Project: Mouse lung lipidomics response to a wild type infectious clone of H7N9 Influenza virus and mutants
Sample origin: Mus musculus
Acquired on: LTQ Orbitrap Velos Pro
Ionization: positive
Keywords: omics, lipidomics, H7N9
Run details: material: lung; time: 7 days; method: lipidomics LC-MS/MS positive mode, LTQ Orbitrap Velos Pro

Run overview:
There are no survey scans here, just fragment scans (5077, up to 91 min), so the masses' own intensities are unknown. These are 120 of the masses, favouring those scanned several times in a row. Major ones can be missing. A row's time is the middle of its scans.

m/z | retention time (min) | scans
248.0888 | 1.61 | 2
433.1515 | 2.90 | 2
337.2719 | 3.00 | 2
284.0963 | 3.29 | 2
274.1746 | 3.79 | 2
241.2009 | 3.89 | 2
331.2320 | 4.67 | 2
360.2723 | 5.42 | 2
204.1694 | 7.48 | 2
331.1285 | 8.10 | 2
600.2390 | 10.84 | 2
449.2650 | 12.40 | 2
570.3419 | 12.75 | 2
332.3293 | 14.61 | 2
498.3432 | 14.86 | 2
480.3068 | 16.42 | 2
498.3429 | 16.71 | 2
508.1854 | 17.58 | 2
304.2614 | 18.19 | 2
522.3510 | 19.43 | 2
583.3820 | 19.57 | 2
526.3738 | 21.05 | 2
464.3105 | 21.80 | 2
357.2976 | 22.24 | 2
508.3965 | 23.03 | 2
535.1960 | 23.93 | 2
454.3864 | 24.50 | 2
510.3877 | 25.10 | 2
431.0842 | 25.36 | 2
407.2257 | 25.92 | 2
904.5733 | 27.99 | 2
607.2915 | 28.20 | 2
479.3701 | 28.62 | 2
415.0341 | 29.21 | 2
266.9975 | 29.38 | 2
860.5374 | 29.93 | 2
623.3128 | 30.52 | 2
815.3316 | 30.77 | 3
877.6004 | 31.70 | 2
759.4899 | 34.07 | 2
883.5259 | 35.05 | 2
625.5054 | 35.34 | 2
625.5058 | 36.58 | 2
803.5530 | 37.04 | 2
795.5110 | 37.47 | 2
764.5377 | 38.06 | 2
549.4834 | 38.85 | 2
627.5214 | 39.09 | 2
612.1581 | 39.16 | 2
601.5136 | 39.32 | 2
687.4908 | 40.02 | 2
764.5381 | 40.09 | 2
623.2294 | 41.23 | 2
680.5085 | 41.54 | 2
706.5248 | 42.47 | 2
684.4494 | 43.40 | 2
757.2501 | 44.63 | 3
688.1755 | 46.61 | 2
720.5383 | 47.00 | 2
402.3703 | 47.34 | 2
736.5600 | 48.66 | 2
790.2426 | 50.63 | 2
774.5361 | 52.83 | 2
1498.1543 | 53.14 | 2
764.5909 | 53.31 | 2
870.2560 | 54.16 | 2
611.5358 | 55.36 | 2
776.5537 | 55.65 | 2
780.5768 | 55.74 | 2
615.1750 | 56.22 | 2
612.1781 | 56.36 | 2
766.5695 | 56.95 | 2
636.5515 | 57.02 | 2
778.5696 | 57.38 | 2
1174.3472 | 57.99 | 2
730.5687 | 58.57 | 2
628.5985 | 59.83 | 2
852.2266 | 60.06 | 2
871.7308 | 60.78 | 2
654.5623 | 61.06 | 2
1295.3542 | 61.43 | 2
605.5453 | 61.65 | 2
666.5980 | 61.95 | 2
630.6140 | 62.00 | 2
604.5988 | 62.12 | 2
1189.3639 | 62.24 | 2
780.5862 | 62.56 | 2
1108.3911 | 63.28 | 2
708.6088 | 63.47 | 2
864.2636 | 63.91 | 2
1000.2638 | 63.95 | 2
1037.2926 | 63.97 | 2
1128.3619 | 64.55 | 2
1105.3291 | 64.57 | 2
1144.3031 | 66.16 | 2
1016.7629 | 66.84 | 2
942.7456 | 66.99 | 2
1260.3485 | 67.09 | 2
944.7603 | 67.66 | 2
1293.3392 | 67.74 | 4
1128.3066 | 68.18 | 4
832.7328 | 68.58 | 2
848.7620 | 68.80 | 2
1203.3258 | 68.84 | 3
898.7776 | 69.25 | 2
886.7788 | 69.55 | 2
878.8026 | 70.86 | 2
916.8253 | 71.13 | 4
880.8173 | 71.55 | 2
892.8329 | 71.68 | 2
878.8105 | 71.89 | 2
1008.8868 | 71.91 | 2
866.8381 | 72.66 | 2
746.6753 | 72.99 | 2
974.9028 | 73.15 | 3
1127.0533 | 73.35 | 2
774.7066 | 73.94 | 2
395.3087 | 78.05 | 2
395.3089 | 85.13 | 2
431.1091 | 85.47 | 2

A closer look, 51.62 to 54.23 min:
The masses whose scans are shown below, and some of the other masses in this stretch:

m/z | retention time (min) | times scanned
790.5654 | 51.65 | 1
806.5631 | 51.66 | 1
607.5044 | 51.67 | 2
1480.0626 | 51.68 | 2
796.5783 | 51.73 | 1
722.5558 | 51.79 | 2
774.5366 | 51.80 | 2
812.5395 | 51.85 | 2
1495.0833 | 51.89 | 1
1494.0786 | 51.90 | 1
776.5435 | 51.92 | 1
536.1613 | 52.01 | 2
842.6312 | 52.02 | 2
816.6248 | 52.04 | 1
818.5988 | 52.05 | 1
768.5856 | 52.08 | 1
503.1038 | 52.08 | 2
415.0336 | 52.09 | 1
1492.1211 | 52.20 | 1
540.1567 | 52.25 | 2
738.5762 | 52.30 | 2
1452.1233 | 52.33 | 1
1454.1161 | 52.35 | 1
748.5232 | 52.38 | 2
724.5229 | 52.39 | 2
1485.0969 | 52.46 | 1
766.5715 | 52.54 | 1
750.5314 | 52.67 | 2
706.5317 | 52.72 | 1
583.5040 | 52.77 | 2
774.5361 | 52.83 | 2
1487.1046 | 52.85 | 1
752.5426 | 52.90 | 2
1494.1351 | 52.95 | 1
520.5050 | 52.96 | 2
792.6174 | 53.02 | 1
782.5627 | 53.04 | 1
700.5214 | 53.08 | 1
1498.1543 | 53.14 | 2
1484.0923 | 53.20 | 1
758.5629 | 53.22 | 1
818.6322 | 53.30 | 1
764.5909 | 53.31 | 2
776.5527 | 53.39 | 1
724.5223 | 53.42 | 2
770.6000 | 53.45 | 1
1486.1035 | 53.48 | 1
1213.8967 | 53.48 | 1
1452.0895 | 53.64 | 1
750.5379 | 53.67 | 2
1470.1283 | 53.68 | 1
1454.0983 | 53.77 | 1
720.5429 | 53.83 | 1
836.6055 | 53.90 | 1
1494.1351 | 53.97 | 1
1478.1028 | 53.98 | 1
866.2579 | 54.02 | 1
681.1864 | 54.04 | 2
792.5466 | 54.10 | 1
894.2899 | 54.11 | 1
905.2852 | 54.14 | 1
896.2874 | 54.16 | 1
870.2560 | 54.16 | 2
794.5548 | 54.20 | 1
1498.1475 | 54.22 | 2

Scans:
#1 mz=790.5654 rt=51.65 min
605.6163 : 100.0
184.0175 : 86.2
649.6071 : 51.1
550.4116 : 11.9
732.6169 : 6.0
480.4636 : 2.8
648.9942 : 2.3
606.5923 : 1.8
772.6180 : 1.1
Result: Ion formula probably C46H81NO7P+.

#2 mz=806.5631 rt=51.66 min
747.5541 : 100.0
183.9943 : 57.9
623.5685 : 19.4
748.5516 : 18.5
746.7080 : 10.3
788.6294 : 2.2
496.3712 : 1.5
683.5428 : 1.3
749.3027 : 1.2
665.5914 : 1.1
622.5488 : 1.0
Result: Ion C46H81NO8P+, likely [M+H]+ of C46H80NO8P; structure open. This scan alone may not settle the call.

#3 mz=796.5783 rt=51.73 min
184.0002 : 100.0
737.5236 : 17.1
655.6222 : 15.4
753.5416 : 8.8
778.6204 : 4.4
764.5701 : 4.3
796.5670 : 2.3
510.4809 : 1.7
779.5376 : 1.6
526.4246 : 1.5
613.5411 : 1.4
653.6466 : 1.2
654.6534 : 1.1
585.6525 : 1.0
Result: Ion C45H83NO8P+, likely [M+H]+ of C45H82NO8P; structure open. Class: Glycerophospholipids. This scan alone may not settle the call.

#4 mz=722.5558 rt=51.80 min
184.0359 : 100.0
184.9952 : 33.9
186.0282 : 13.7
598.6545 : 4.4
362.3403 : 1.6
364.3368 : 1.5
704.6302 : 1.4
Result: Candidate ion formulas, none certain: C39H82NO6P2+ 0.18.

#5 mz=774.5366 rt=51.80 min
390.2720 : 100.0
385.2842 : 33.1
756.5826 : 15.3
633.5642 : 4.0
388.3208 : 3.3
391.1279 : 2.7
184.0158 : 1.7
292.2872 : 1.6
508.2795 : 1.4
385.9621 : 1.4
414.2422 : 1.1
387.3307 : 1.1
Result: Ion formula C45H77NO7P+; adduct and structure open. This scan alone may not settle the call.

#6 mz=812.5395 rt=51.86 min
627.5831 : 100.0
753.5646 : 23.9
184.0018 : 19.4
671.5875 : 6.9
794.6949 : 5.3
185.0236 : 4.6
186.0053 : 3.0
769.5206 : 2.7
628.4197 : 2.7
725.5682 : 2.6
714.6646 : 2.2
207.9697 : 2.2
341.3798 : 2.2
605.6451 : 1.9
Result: Ion C44H79NO10P+, likely [M+H]+ of C44H78NO10P; structure open. Class: Glycerophospholipids. This scan alone may not settle the call.

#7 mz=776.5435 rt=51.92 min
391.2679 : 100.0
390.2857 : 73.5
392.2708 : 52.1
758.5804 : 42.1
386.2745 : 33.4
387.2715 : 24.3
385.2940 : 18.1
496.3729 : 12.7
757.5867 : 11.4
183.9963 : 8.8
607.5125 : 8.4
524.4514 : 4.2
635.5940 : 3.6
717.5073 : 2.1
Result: Ion formula probably C45H77NO7P+. What was isolated is the M+2 isotope of that ion.

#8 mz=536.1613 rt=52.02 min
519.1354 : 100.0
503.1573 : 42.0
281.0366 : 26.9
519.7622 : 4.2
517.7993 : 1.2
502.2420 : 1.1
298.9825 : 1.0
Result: Likely siloxane background ion. This scan alone may not settle the call.

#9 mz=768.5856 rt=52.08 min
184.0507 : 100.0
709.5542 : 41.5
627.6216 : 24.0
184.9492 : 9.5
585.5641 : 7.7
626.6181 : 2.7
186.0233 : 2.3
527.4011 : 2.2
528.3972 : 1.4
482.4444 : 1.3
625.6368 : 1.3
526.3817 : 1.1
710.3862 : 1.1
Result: Likely the lipid PC 36:2 (C44H84NO8P, [M+H-H2O]+).

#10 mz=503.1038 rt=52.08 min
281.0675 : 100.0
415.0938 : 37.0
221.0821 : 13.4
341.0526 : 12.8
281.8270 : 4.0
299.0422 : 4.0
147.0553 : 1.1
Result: Likely siloxane background ion. This scan alone may not settle the call.

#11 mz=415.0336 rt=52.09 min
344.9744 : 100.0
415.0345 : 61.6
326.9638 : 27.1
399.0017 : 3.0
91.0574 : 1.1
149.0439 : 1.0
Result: Likely inorganic or metal-containing ion.

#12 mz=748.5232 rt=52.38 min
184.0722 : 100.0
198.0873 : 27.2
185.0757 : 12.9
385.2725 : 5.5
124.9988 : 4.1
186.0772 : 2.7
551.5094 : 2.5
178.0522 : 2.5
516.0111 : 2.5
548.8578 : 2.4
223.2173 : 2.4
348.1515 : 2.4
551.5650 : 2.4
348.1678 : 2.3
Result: Ion formula probably C43H75NO7P+. Class: Glycerophospholipids.

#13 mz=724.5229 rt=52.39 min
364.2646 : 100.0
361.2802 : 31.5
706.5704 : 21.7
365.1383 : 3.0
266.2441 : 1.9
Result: Ion formula probably C41H75NO7P+.

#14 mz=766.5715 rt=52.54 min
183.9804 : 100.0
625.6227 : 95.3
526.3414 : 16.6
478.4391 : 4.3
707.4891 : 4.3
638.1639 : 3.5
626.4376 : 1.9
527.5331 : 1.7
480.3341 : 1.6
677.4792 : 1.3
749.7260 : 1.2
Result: Ion formula probably C44H81NO7P+. This scan alone may not settle the call.

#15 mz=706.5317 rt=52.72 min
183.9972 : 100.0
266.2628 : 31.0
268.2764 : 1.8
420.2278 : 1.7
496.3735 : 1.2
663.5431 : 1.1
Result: Ion formula probably C38H77NO8P+. This scan alone may not settle the call. Some main peaks are unassigned, so the spectrum may be mixed.

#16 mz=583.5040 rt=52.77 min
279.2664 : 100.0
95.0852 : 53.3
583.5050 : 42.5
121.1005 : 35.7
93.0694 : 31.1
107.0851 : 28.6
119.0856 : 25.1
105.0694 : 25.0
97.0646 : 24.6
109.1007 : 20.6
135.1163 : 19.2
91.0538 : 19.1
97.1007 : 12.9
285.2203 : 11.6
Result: Peaks explained: 279.2664 C19H35O+, 121.1005 C9H13+, 119.0856 C9H11+, 107.0851 C8H11+, 95.0852 C7H11+, 93.0694 C7H9+. Ion formula probably C39H67O3+.

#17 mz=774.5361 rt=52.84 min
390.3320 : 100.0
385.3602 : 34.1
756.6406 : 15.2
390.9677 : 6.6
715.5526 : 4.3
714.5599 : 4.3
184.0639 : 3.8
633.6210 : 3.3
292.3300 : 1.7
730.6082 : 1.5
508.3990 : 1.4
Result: Ion formula C45H77NO7P+; adduct and structure open. This scan alone may not settle the call.

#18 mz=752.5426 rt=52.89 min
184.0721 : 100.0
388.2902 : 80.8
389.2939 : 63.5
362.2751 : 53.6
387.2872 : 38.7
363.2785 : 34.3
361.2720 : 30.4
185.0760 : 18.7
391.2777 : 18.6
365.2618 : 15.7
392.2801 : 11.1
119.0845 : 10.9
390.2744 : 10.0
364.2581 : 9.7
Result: Small ions: 119.0845 C9H11+.

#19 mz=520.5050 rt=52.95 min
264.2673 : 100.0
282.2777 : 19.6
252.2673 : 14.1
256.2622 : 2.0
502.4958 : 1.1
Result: Cer 18:1;O2/16:0, C34H67NO3, [M+H-H2O]+; ceramide by its class-specific fragments.

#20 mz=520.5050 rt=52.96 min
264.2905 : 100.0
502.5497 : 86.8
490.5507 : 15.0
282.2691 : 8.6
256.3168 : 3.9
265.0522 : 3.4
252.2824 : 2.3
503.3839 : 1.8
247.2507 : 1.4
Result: Ion formula C34H66NO2+; adduct and structure open. This scan alone may not settle the call. Some main peaks are unassigned, so the spectrum may be mixed.

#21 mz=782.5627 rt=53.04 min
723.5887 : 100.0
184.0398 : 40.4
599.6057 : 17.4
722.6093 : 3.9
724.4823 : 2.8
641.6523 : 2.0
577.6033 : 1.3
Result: Ion formula probably C44H81NO8P+. This scan alone may not settle the call. Some main peaks are unassigned, so the spectrum may be mixed.

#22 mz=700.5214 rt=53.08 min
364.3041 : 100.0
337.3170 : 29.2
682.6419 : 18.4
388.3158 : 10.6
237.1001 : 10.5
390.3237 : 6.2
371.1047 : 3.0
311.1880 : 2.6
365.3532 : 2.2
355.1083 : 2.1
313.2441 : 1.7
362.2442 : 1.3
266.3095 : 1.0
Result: Ion formula C39H75NO7P+; adduct and structure open. This scan alone may not settle the call.

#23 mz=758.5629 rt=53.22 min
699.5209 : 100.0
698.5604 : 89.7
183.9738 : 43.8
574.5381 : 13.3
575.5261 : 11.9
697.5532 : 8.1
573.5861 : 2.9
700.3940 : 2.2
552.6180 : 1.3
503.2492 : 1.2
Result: Ion formula probably C42H81NO8P+. Another ion of the same compound would help confirm this.

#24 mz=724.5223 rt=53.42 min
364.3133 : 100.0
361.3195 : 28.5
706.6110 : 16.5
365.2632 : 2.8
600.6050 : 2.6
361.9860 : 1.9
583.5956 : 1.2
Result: Ion formula C41H75NO7P+; adduct and structure open. This scan alone may not settle the call.

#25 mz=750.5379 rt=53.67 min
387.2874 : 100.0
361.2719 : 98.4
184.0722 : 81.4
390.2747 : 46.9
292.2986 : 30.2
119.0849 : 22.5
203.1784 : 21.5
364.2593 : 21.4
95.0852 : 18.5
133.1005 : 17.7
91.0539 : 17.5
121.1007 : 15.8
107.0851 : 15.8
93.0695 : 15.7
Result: Ion formula C43H77NO7P+; adduct and structure open. Class: Glycerophospholipids.

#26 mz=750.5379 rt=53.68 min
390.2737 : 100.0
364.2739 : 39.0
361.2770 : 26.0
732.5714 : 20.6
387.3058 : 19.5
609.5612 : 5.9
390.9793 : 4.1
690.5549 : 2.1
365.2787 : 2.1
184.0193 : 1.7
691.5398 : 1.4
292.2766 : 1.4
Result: Ion formula C43H77NO7P+; adduct and structure open. Class: Glycerophospholipids. This scan alone may not settle the call.

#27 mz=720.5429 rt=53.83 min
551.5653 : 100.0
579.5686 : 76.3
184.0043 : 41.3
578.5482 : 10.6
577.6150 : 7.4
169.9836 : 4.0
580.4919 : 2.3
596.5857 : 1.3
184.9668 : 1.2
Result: Candidate ion formulas, none certain: C39H80NO6P2+ 0.11.

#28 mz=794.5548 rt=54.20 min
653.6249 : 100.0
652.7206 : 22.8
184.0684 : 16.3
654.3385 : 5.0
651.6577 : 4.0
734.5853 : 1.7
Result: Ion formula probably C45H79NO8P+. What was isolated is the M+2 isotope of that ion.

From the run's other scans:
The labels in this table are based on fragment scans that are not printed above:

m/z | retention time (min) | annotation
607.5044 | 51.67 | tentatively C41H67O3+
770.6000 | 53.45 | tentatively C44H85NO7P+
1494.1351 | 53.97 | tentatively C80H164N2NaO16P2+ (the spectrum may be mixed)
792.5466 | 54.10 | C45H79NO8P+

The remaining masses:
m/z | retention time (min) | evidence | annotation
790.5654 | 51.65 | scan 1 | tentatively C46H81NO7P+
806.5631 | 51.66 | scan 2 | probably C46H80NO8P [M+H]+
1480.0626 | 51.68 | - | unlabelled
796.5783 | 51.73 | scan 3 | probably C45H82NO8P [M+H]+
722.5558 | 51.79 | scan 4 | unlabelled
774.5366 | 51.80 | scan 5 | probably C45H77NO7P+
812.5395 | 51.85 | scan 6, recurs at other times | probably C44H78NO10P [M+H]+ (perhaps background, or a peak's tail)
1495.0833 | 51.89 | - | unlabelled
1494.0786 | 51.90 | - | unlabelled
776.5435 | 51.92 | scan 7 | perhaps an isotope peak of C45H77NO7P+
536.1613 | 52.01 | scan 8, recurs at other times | probably a siloxane background ion (perhaps background, or a peak's tail)
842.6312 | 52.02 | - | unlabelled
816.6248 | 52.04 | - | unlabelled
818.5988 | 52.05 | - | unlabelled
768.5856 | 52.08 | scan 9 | likely PC 36:2, C44H84NO8P [M+H-H2O]+
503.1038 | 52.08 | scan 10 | probably a siloxane background ion
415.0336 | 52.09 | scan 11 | probably an inorganic or metal-containing ion
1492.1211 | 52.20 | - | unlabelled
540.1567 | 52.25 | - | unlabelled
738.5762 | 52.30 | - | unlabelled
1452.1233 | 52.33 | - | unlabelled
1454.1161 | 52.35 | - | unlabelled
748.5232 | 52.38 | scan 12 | tentatively C43H75NO7P+
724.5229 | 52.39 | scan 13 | tentatively C41H75NO7P+
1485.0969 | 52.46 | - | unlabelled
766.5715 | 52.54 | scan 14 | tentatively C44H81NO7P+
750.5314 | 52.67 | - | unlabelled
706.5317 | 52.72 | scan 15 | tentatively C38H77NO8P+ (the spectrum may be mixed)
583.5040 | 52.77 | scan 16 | tentatively C39H67O3+
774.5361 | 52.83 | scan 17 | probably C45H77NO7P+
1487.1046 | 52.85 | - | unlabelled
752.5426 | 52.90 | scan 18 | unlabelled
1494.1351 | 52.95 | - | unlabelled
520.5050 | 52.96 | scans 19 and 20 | Cer 18:1;O2/16:0, C34H67NO3 [M+H-H2O]+
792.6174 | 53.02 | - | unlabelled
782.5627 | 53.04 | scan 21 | tentatively C44H81NO8P+ (the spectrum may be mixed)
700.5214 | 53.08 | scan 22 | probably C39H75NO7P+
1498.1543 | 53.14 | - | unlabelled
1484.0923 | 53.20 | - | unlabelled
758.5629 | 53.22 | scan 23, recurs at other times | tentatively C42H81NO8P+ (perhaps background, or a peak's tail)
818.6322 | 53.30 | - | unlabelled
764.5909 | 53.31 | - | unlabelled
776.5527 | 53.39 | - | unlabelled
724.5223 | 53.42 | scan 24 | probably C41H75NO7P+
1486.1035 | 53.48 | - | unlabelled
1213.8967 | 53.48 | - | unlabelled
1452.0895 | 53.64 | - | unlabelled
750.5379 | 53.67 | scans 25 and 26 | C43H77NO7P+
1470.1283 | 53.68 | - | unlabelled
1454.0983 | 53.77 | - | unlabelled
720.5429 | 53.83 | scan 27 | unlabelled
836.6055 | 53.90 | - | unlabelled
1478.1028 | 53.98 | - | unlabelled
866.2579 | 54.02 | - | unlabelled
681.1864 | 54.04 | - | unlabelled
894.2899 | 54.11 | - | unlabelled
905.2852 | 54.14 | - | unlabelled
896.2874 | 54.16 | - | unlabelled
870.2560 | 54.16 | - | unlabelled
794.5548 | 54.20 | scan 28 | perhaps an isotope peak of C45H79NO8P+
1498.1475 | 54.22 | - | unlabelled